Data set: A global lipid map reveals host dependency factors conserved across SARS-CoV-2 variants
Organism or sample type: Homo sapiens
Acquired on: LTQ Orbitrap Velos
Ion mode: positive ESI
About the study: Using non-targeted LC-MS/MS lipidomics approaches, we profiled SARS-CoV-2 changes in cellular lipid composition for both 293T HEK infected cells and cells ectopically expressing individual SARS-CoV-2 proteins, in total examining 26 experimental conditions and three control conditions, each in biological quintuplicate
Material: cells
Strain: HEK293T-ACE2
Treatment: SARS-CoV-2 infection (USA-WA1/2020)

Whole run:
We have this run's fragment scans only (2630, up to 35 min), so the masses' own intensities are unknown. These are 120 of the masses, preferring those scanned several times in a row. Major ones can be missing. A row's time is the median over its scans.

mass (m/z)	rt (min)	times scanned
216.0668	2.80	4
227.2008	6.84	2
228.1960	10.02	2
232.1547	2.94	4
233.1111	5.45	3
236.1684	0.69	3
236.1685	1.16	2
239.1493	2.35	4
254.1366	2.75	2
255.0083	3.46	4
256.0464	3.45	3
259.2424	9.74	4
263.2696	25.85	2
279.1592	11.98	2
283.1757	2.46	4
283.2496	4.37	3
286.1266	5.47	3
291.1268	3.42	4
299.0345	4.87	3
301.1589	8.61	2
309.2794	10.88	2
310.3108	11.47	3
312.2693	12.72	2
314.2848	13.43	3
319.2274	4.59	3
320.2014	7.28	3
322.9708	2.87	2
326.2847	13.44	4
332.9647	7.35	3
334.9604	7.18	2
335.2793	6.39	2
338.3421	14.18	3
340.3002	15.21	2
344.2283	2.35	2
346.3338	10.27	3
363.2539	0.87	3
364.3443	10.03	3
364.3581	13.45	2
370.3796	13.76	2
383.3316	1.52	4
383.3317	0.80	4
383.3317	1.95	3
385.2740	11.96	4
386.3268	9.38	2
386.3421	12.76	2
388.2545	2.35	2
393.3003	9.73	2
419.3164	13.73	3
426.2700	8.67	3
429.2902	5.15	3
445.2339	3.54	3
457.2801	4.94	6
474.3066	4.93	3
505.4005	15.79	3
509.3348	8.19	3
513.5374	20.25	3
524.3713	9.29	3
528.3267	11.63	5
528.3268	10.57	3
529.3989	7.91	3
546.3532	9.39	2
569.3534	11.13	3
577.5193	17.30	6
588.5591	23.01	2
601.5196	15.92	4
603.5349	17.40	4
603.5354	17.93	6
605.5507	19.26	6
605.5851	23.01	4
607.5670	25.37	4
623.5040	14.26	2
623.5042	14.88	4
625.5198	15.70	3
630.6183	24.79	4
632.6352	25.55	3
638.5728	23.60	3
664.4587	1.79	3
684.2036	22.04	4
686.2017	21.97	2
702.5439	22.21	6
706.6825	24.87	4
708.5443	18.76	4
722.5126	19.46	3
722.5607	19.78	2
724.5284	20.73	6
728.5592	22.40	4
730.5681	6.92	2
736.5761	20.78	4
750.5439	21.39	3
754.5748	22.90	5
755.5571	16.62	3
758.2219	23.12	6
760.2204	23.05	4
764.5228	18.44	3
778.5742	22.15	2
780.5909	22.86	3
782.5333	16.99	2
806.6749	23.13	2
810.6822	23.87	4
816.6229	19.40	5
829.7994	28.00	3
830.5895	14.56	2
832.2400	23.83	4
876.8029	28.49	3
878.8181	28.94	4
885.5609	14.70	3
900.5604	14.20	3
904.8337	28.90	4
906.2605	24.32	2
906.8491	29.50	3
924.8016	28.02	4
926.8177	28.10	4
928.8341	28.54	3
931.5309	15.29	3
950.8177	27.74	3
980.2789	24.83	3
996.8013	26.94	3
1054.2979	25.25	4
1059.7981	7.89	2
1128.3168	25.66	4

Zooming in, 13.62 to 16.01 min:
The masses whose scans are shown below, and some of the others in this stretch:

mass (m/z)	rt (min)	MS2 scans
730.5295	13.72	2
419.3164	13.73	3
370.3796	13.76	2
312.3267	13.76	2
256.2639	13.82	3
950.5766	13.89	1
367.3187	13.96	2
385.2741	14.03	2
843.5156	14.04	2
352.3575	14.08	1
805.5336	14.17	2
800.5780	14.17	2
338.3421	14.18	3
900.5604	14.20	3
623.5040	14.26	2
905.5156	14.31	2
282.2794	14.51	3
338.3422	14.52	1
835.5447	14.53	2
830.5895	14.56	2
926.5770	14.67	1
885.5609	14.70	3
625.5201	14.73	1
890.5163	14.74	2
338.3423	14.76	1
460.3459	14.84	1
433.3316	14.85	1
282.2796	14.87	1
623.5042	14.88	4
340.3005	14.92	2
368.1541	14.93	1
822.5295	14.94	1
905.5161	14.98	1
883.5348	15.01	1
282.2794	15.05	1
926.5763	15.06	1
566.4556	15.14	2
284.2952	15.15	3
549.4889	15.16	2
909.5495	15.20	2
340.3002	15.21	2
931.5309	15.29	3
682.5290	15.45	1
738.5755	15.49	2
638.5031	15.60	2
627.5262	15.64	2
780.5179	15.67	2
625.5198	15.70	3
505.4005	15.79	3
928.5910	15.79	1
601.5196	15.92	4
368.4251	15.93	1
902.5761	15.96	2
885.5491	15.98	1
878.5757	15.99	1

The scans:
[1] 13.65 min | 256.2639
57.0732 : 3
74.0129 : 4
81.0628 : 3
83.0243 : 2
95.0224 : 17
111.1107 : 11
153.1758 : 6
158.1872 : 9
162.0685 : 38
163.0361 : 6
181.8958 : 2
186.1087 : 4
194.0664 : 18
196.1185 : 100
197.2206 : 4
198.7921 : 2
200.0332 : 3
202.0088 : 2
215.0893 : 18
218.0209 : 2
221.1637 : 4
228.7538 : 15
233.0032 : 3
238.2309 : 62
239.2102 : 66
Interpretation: Best ion formula, uncertain: C16H34NO+. Some main peaks are unassigned, so the spectrum may be mixed.

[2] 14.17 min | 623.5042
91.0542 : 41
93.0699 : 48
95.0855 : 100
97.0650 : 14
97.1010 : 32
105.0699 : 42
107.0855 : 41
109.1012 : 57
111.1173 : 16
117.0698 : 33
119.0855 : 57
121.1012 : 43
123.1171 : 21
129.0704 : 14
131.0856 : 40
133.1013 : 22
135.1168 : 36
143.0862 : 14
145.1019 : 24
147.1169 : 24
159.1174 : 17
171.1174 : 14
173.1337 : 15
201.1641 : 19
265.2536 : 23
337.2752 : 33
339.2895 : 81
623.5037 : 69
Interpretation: Composition C41H67O4+; not identified further. Confidence 0.96. Likely class: Glycerolipids.
Fragment ions: 91.0542 C7H7+; 93.0699 C7H9+; 95.0855 C7H11+; 97.0650 C6H9O+; 97.1010 C7H13+; 105.0699 C8H9+; 107.0855 C8H11+; 109.1012 C8H13+; 111.1173 C8H15+; 117.0698 C9H9+; 119.0855 C9H11+; 121.1012 C9H13+; 123.1171 C9H15+; 129.0704 C10H9+; 131.0856 C10H11+; 133.1013 C10H13+; 135.1168 C10H15+; 143.0862 C11H11+; 145.1019 C11H13+; 147.1169 C11H15+; 159.1174 C12H15+; 171.1174 C13H15+; 173.1337 C13H17+; 201.1641 C15H21+; 265.2536 C18H33O+; 337.2752 C21H37O3+; 339.2895 C21H39O3+; 623.5037 precursor

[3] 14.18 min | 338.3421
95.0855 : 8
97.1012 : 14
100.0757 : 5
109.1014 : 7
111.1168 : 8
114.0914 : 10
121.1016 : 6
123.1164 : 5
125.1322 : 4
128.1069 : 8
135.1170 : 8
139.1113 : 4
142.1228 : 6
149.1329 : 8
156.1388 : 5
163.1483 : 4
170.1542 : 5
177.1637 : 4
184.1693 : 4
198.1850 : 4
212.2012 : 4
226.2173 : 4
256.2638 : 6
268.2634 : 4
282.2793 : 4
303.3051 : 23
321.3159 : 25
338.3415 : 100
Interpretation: C22H43NO, seen as [M+H]+: FA 22:1 amide.
Fragment ions: 97.1012 C7H13+; 109.1014 C8H13+; 111.1168 C8H15+; 114.0914 C6H12NO+; 121.1016 C9H13+; 123.1164 C9H15+; 125.1322 C9H17+; 128.1069 C7H14NO+; 135.1170 C10H15+; 139.1113 C9H15O+; 142.1228 C8H16NO+; 149.1329 C11H17+; 156.1388 C9H18NO+; 163.1483 C12H19+; 170.1542 C10H20NO+; 177.1637 C13H21+; 184.1693 C11H22NO+; 198.1850 C12H24NO+; 212.2012 C13H26NO+; 226.2173 C14H28NO+; 268.2634 C17H34NO+ (loss of C5H10); 282.2793 C18H36NO+ (loss of C4H8); 303.3051 C22H39+ (loss of H2O + NH3); 321.3159 C22H41O+ (loss of NH3); 338.3415 precursor

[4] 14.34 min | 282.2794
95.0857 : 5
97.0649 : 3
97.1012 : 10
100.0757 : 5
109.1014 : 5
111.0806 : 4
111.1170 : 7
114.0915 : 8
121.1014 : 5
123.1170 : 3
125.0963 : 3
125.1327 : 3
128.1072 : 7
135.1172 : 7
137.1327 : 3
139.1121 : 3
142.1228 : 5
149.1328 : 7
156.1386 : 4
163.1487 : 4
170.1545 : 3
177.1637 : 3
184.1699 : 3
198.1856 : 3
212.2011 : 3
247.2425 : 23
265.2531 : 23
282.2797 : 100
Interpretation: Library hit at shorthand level: FA 18:1 amide | C18H35NO | [M+H]+. Double-bond position and branching are not determined.
Fragment ions: 95.0857 C7H11+; 97.0649 C6H9O+; 97.1012 C7H13+; 100.0757 C5H10NO+; 109.1014 C8H13+; 111.0806 C7H11O+; 111.1170 C8H15+; 114.0915 C6H12NO+; 121.1014 C9H13+; 123.1170 C9H15+; 125.0963 C8H13O+; 125.1327 C9H17+; 128.1072 C7H14NO+; 135.1172 C10H15+; 137.1327 C10H17+; 139.1121 C9H15O+; 142.1228 C8H16NO+; 149.1328 C11H17+; 156.1386 C9H18NO+; 170.1545 C10H20NO+; 184.1699 C11H22NO+ (loss of C7H14); 198.1856 C12H24NO+ (loss of C6H12); 212.2011 C13H26NO+ (loss of C5H10); 247.2425 C18H31+ (loss of H2O + NH3); 265.2531 C18H33O+ (loss of NH3); 282.2797 precursor

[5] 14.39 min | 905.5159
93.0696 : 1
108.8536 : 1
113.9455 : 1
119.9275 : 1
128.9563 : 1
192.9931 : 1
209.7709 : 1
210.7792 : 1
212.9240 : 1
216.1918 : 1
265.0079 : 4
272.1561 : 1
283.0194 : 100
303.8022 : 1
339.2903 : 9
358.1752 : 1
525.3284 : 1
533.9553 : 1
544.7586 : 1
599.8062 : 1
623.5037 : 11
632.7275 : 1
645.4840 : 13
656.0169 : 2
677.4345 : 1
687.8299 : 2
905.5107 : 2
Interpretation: [M+Na]+ of PI 38:6, C47H79O13P. Confidence 0.95.
Fragment ions: 283.0194 C6H13NaO9P+; 339.2903 C21H39O3+; 645.4840 C34H71NaO7P+; 905.5107 precursor

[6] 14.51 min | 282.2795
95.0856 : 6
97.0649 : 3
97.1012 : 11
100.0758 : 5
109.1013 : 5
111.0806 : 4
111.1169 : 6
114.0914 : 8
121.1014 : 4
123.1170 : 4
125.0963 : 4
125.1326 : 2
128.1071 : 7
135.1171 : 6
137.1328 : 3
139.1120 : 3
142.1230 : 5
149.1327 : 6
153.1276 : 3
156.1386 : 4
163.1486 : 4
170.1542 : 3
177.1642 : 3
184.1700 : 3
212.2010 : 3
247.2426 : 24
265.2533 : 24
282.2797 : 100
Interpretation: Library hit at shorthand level: FA 18:1 amide | C18H35NO | [M+H]+.
Fragment ions: 95.0856 C7H11+; 97.0649 C6H9O+; 97.1012 C7H13+; 100.0758 C5H10NO+; 109.1013 C8H13+; 111.0806 C7H11O+; 111.1169 C8H15+; 114.0914 C6H12NO+; 121.1014 C9H13+; 123.1170 C9H15+; 125.0963 C8H13O+; 125.1326 C9H17+; 128.1071 C7H14NO+; 135.1171 C10H15+; 137.1328 C10H17+; 139.1120 C9H15O+; 142.1230 C8H16NO+; 149.1327 C11H17+; 153.1276 C10H17O+; 156.1386 C9H18NO+; 170.1542 C10H20NO+; 184.1700 C11H22NO+ (loss of C7H14); 212.2010 C13H26NO+ (loss of C5H10); 247.2426 C18H31+ (loss of H2O + NH3); 265.2533 C18H33O+ (loss of NH3); 282.2797 precursor

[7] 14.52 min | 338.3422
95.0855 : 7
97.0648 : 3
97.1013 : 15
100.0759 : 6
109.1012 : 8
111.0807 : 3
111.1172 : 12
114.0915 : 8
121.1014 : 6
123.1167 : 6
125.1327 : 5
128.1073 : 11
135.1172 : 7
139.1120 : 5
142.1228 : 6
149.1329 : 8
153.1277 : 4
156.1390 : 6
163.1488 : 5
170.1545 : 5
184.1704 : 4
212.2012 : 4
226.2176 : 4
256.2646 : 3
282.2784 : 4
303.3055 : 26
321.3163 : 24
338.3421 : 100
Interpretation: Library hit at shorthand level: FA 22:1 amide | C22H43NO | [M+H]+.
Fragment ions: 95.0855 C7H11+; 97.0648 C6H9O+; 97.1013 C7H13+; 100.0759 C5H10NO+; 109.1012 C8H13+; 111.0807 C7H11O+; 111.1172 C8H15+; 114.0915 C6H12NO+; 121.1014 C9H13+; 123.1167 C9H15+; 125.1327 C9H17+; 128.1073 C7H14NO+; 135.1172 C10H15+; 139.1120 C9H15O+; 142.1228 C8H16NO+; 149.1329 C11H17+; 153.1277 C10H17O+; 156.1390 C9H18NO+; 163.1488 C12H19+; 170.1545 C10H20NO+; 184.1704 C11H22NO+; 212.2012 C13H26NO+; 226.2176 C14H28NO+; 303.3055 C22H39+ (loss of H2O + NH3); 321.3163 C22H41O+ (loss of NH3); 338.3421 precursor

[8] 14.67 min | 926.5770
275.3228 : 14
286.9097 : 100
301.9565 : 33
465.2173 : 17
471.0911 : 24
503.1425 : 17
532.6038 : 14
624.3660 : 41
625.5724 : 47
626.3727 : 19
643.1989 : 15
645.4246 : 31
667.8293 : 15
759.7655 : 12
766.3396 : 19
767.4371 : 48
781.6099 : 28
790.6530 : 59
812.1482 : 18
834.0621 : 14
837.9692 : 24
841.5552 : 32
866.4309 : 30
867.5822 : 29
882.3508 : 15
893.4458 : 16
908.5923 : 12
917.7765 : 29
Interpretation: Best ion formula, uncertain: C49H85NO13P+.

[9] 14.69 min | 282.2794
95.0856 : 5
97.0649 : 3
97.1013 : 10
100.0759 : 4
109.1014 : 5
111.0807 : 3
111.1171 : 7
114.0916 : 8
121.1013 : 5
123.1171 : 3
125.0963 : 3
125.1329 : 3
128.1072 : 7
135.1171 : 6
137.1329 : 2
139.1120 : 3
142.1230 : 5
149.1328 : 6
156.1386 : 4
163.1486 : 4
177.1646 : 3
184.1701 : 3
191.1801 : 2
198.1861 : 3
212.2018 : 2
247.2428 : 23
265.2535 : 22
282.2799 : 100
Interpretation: FA 18:1 amide, C18H35NO, [M+H]+ (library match).
Fragment ions: 95.0856 C7H11+; 97.0649 C6H9O+; 97.1013 C7H13+; 100.0759 C5H10NO+; 109.1014 C8H13+; 111.0807 C7H11O+; 111.1171 C8H15+; 114.0916 C6H12NO+; 121.1013 C9H13+; 123.1171 C9H15+; 125.0963 C8H13O+; 125.1329 C9H17+; 128.1072 C7H14NO+; 135.1171 C10H15+; 137.1329 C10H17+; 139.1120 C9H15O+; 142.1230 C8H16NO+; 149.1328 C11H17+; 156.1386 C9H18NO+; 184.1701 C11H22NO+ (loss of C7H14); 198.1861 C12H24NO+ (loss of C6H12); 212.2018 C13H26NO+ (loss of C5H10); 247.2428 C18H31+ (loss of H2O + NH3); 265.2535 C18H33O+ (loss of NH3); 282.2799 precursor

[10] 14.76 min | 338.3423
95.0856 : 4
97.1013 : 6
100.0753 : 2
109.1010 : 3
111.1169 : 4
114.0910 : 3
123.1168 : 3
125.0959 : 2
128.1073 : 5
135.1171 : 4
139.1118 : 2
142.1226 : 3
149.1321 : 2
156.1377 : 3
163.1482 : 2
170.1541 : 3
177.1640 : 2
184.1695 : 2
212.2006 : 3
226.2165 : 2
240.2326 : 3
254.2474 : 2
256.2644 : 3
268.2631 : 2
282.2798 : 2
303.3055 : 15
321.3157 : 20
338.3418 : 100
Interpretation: Tentative: FA 22:1 amide (C22H43NO, [M+H]+). Double-bond position and branching are not determined.
Fragment ions: 95.0856 C7H11+; 97.1013 C7H13+; 100.0753 C5H10NO+; 109.1010 C8H13+; 111.1169 C8H15+; 114.0910 C6H12NO+; 123.1168 C9H15+; 125.0959 C8H13O+; 128.1073 C7H14NO+; 135.1171 C10H15+; 139.1118 C9H15O+; 142.1226 C8H16NO+; 149.1321 C11H17+; 156.1377 C9H18NO+; 163.1482 C12H19+; 170.1541 C10H20NO+; 177.1640 C13H21+; 184.1695 C11H22NO+; 212.2006 C13H26NO+; 226.2165 C14H28NO+; 240.2326 C15H30NO+ (loss of C7H14); 254.2474 C16H32NO+ (loss of C6H12); 268.2631 C17H34NO+ (loss of C5H10); 282.2798 C18H36NO+ (loss of C4H8); 303.3055 C22H39+ (loss of H2O + NH3); 321.3157 C22H41O+ (loss of NH3); 338.3418 precursor

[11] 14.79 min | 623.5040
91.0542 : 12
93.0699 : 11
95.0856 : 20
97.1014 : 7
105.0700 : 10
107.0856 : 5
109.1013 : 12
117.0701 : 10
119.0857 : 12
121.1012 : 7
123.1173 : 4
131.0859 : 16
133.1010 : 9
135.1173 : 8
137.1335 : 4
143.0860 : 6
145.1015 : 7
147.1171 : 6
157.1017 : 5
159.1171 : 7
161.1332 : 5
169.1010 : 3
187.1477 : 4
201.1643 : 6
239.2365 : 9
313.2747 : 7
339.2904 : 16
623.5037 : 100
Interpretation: Likely formula C41H68O5 ([M+H-H2O]+, ion C41H67O4+). Confidence 0.93.
Fragment ions: 91.0542 C7H7+; 93.0699 C7H9+; 95.0856 C7H11+; 97.1014 C7H13+; 105.0700 C8H9+; 107.0856 C8H11+; 109.1013 C8H13+; 117.0701 C9H9+; 119.0857 C9H11+; 121.1012 C9H13+; 123.1173 C9H15+; 131.0859 C10H11+; 133.1010 C10H13+; 135.1173 C10H15+; 137.1335 C10H17+; 143.0860 C11H11+; 145.1015 C11H13+; 147.1171 C11H15+; 157.1017 C12H13+; 159.1171 C12H15+; 161.1332 C12H17+; 169.1010 C13H13+; 187.1477 C14H19+; 201.1643 C15H21+; 239.2365 C16H31O+; 313.2747 C19H37O3+; 339.2904 C21H39O3+; 623.5037 precursor

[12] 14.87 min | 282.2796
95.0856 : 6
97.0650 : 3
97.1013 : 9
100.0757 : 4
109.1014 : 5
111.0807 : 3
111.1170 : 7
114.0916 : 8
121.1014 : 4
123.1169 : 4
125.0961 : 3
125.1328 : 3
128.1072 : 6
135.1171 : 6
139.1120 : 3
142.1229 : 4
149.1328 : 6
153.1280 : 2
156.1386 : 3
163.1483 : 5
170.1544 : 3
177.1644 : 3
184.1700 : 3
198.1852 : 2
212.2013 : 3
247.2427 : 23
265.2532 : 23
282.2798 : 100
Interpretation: FA 18:1 amide, C18H35NO, [M+H]+ (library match).
Fragment ions: 95.0856 C7H11+; 97.0650 C6H9O+; 97.1013 C7H13+; 100.0757 C5H10NO+; 109.1014 C8H13+; 111.0807 C7H11O+; 111.1170 C8H15+; 114.0916 C6H12NO+; 121.1014 C9H13+; 123.1169 C9H15+; 125.0961 C8H13O+; 125.1328 C9H17+; 128.1072 C7H14NO+; 135.1171 C10H15+; 139.1120 C9H15O+; 142.1229 C8H16NO+; 149.1328 C11H17+; 153.1280 C10H17O+; 156.1386 C9H18NO+; 170.1544 C10H20NO+; 184.1700 C11H22NO+ (loss of C7H14); 198.1852 C12H24NO+ (loss of C6H12); 212.2013 C13H26NO+ (loss of C5H10); 247.2427 C18H31+ (loss of H2O + NH3); 265.2532 C18H33O+ (loss of NH3); 282.2798 precursor

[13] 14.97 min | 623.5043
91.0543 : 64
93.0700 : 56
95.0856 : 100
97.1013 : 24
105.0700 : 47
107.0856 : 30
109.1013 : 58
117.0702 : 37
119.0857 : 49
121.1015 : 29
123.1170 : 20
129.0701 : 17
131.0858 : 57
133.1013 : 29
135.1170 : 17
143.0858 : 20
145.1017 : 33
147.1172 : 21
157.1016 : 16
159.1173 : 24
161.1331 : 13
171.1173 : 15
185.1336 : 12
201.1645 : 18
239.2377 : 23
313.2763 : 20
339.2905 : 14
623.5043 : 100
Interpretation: Composition C41H67O4+; not identified further. Confidence 0.96.
Fragment ions: 91.0543 C7H7+; 93.0700 C7H9+; 95.0856 C7H11+; 97.1013 C7H13+; 105.0700 C8H9+; 107.0856 C8H11+; 109.1013 C8H13+; 117.0702 C9H9+; 119.0857 C9H11+; 121.1015 C9H13+; 123.1170 C9H15+; 129.0701 C10H9+; 131.0858 C10H11+; 133.1013 C10H13+; 135.1170 C10H15+; 143.0858 C11H11+; 145.1017 C11H13+; 147.1172 C11H15+; 157.1016 C12H13+; 159.1173 C12H15+; 161.1331 C12H17+; 171.1173 C13H15+; 185.1336 C14H17+; 201.1645 C15H21+; 239.2377 C16H31O+; 339.2905 C21H39O3+; 623.5043 precursor

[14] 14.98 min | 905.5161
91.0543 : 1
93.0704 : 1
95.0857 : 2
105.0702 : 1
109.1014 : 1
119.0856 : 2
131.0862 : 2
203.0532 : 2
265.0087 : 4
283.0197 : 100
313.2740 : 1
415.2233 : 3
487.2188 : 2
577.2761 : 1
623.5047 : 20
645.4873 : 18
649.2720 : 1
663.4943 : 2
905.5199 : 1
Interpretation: [M+Na]+ of PI 38:6, C47H79O13P. Confidence 0.98.
Fragment ions: 283.0197 C6H13NaO9P+; 623.5047 C41H67O4+; 905.5199 precursor

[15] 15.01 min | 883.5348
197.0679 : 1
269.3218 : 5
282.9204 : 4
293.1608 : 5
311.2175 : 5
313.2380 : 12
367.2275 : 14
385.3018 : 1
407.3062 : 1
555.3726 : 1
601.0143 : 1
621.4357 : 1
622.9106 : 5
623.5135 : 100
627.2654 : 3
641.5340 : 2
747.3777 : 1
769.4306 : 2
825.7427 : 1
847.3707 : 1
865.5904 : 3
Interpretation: Appears at about the same time as scan 14, and the two masses fit one molecule, C47H79O13P, as [M+Na]+ there and [M+H]+ here. That would make the ion C47H80O13P+.

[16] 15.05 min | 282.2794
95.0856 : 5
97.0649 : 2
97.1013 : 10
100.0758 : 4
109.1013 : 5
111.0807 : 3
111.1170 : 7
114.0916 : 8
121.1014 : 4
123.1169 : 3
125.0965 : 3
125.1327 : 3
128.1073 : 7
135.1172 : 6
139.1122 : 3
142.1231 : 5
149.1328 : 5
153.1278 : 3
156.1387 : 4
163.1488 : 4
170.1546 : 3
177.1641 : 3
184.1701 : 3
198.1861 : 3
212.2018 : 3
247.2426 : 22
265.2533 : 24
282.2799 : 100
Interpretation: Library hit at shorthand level: FA 18:1 amide | C18H35NO | [M+H]+.
Fragment ions: 95.0856 C7H11+; 97.0649 C6H9O+; 97.1013 C7H13+; 100.0758 C5H10NO+; 109.1013 C8H13+; 111.0807 C7H11O+; 111.1170 C8H15+; 114.0916 C6H12NO+; 121.1014 C9H13+; 123.1169 C9H15+; 125.0965 C8H13O+; 125.1327 C9H17+; 128.1073 C7H14NO+; 135.1172 C10H15+; 139.1122 C9H15O+; 142.1231 C8H16NO+; 149.1328 C11H17+; 153.1278 C10H17O+; 156.1387 C9H18NO+; 170.1546 C10H20NO+; 184.1701 C11H22NO+ (loss of C7H14); 198.1861 C12H24NO+ (loss of C6H12); 212.2018 C13H26NO+ (loss of C5H10); 247.2426 C18H31+ (loss of H2O + NH3); 265.2533 C18H33O+ (loss of NH3); 282.2799 precursor

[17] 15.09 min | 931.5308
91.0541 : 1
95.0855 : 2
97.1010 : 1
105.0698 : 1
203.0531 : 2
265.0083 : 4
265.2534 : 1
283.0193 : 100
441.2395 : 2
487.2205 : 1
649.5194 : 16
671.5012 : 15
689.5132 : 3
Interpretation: Likely formula C49H81O13P ([M+Na]+, ion C49H81NaO13P+). Confidence 0.98.
Fragment ions: 265.0083 C6H11NaO8P+; 283.0193 C6H13NaO9P+

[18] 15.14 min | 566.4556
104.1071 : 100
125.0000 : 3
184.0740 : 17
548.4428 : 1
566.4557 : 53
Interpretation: Composition C30H65NO6P+; not identified further. Confidence 1.00. Likely class: Glycerophospholipids.
Fragment ions: 104.1071 C5H14NO+; 184.0740 C5H15NO4P+; 566.4557 precursor

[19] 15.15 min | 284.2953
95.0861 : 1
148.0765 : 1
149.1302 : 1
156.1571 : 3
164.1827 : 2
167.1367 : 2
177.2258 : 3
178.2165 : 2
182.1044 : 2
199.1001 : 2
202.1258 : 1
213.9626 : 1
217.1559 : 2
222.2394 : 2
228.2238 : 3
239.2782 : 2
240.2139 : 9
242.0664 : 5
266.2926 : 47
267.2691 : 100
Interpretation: Composition C18H38NO+; not identified further. Confidence 0.98.
Fragment ions: 267.2691 C18H35O+ (loss of NH3)

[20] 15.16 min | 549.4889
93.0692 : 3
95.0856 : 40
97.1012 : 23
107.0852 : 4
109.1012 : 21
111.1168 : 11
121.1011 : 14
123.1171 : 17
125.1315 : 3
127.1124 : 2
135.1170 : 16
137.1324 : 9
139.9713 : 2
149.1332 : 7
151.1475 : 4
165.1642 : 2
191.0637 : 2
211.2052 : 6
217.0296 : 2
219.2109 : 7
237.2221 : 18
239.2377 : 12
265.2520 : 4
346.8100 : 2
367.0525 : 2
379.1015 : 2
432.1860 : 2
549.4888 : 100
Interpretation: Likely formula C35H66O5 ([M+H-H2O]+, ion C35H65O4+). Confidence 0.91.
Fragment ions: 93.0692 C7H9+; 95.0856 C7H11+; 97.1012 C7H13+; 107.0852 C8H11+; 109.1012 C8H13+; 111.1168 C8H15+; 121.1011 C9H13+; 123.1171 C9H15+; 127.1124 C8H15O+; 135.1170 C10H15+; 137.1324 C10H17+; 149.1332 C11H17+; 151.1475 C11H19+; 165.1642 C12H21+; 211.2052 C14H27O+; 219.2109 C16H27+; 237.2221 C16H29O+; 239.2377 C16H31O+; 549.4888 precursor

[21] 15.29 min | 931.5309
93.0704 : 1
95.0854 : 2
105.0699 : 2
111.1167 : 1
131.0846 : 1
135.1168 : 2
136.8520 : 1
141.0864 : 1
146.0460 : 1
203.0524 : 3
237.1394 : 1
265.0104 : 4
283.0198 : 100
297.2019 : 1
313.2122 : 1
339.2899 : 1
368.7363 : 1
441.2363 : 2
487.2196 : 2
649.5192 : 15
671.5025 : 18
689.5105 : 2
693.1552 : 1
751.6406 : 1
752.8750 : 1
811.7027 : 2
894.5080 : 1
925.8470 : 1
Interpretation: Likely formula C49H81O13P ([M+Na]+, ion C49H81NaO13P+). Confidence 0.96.
Fragment ions: 283.0198 C6H13NaO9P+

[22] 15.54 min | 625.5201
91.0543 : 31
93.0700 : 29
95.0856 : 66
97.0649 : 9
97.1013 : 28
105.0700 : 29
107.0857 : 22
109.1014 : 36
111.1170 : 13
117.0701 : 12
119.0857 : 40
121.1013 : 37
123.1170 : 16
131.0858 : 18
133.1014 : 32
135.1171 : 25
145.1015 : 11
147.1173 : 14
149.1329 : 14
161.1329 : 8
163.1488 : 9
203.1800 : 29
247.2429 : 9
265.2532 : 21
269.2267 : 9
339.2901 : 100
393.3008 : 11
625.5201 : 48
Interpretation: Likely formula C41H70O5 ([M+H-H2O]+, ion C41H69O4+). Confidence 0.98.
Fragment ions: 91.0543 C7H7+; 93.0700 C7H9+; 95.0856 C7H11+; 97.0649 C6H9O+; 97.1013 C7H13+; 105.0700 C8H9+; 107.0857 C8H11+; 109.1014 C8H13+; 111.1170 C8H15+; 117.0701 C9H9+; 119.0857 C9H11+; 121.1013 C9H13+; 123.1170 C9H15+; 131.0858 C10H11+; 133.1014 C10H13+; 135.1171 C10H15+; 145.1015 C11H13+; 147.1173 C11H15+; 149.1329 C11H17+; 161.1329 C12H17+; 163.1488 C12H19+; 203.1800 C15H23+; 247.2429 C18H31+; 265.2532 C18H33O+; 269.2267 C20H29+; 339.2901 C21H39O3+; 393.3008 C24H41O4+; 625.5201 precursor

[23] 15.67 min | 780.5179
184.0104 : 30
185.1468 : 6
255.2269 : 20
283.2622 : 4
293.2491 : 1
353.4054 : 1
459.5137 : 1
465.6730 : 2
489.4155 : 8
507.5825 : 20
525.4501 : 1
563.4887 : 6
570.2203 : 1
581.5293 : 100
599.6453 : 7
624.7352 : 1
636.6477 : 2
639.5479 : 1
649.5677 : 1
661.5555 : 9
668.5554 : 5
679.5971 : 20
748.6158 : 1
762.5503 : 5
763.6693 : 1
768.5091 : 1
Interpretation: A weak lead: PS 37:4, C43H76NO10P, [M+H-H2O]+. Confidence 0.56.
Fragment ions: 489.4155 C28H57O6+; 581.5293 C40H69O2+

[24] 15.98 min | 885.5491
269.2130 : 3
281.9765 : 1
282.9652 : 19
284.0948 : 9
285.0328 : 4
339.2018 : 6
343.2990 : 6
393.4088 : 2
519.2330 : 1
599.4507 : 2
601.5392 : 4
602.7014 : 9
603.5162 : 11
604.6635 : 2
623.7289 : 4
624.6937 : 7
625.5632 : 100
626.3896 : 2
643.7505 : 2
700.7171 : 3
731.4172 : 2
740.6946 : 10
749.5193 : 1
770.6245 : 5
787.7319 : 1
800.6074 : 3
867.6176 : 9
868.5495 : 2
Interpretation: Best ion formula, uncertain: C47H82O13P+. This ion alone may not settle the call.

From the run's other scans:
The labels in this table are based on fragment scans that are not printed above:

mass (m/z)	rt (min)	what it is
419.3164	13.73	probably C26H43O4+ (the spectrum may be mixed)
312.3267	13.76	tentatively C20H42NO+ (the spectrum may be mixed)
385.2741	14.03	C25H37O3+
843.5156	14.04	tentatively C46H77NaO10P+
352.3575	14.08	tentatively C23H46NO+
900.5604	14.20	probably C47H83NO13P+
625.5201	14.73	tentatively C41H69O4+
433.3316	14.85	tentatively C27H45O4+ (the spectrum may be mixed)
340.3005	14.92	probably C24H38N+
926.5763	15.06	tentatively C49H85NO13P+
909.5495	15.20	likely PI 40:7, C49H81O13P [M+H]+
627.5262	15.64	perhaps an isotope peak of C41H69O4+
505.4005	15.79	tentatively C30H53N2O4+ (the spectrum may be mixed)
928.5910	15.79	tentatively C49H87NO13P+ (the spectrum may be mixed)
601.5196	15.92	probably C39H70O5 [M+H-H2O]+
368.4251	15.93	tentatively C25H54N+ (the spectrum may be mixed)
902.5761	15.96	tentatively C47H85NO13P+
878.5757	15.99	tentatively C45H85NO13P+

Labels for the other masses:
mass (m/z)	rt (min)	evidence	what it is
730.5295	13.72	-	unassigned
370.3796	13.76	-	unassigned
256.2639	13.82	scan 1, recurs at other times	tentatively C16H34NO+ (the spectrum may be mixed) (perhaps background, or a peak's tail)
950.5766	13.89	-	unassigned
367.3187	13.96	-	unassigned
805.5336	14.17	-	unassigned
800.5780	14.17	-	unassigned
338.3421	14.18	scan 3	putatively FA 22:1 amide, C22H43NO [M+H]+, usually a lab contaminant
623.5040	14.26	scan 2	C41H67O4+
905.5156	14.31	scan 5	PI 38:6, C47H79O13P [M+Na]+
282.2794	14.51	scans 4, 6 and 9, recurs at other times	putatively FA 18:1 amide, C18H35NO [M+H]+, usually a lab contaminant (perhaps background, or a peak's tail)
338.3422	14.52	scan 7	putatively FA 22:1 amide, C22H43NO [M+H]+, usually a lab contaminant
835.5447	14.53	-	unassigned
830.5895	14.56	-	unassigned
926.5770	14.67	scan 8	tentatively C49H85NO13P+
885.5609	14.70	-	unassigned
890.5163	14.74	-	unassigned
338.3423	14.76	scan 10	tentatively FA 22:1 amide or an isomer, C22H43NO [M+H]+, usually a lab contaminant
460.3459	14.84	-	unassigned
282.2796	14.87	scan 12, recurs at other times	putatively FA 18:1 amide, C18H35NO [M+H]+, usually a lab contaminant (perhaps background, or a peak's tail)
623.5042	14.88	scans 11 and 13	probably C41H68O5 [M+H-H2O]+
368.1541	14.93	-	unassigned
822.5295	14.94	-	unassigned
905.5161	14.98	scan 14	PI 38:6, C47H79O13P [M+Na]+
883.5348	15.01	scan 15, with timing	probably [M+H]+ of the molecule that gives 905.5161 (PI 38:6)
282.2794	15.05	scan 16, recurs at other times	putatively FA 18:1 amide, C18H35NO [M+H]+, usually a lab contaminant (perhaps background, or a peak's tail)
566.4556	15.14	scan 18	C30H65NO6P+
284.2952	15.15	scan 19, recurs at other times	C18H38NO+ (perhaps background, or a peak's tail)
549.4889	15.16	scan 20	probably C35H66O5 [M+H-H2O]+
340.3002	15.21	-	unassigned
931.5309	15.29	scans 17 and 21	probably C49H81O13P [M+Na]+
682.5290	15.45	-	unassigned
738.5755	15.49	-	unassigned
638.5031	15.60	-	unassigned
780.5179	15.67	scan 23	tentatively PS 37:4, C43H76NO10P [M+H-H2O]+
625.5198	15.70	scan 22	probably C41H70O5 [M+H-H2O]+
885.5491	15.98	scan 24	tentatively C47H82O13P+

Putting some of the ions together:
- At 14.98 min, 2 masses probably come from one molecule, PI 38:6 (C47H79O13P): 905.5161 [M+Na]+ and 883.5348 [M+H]+.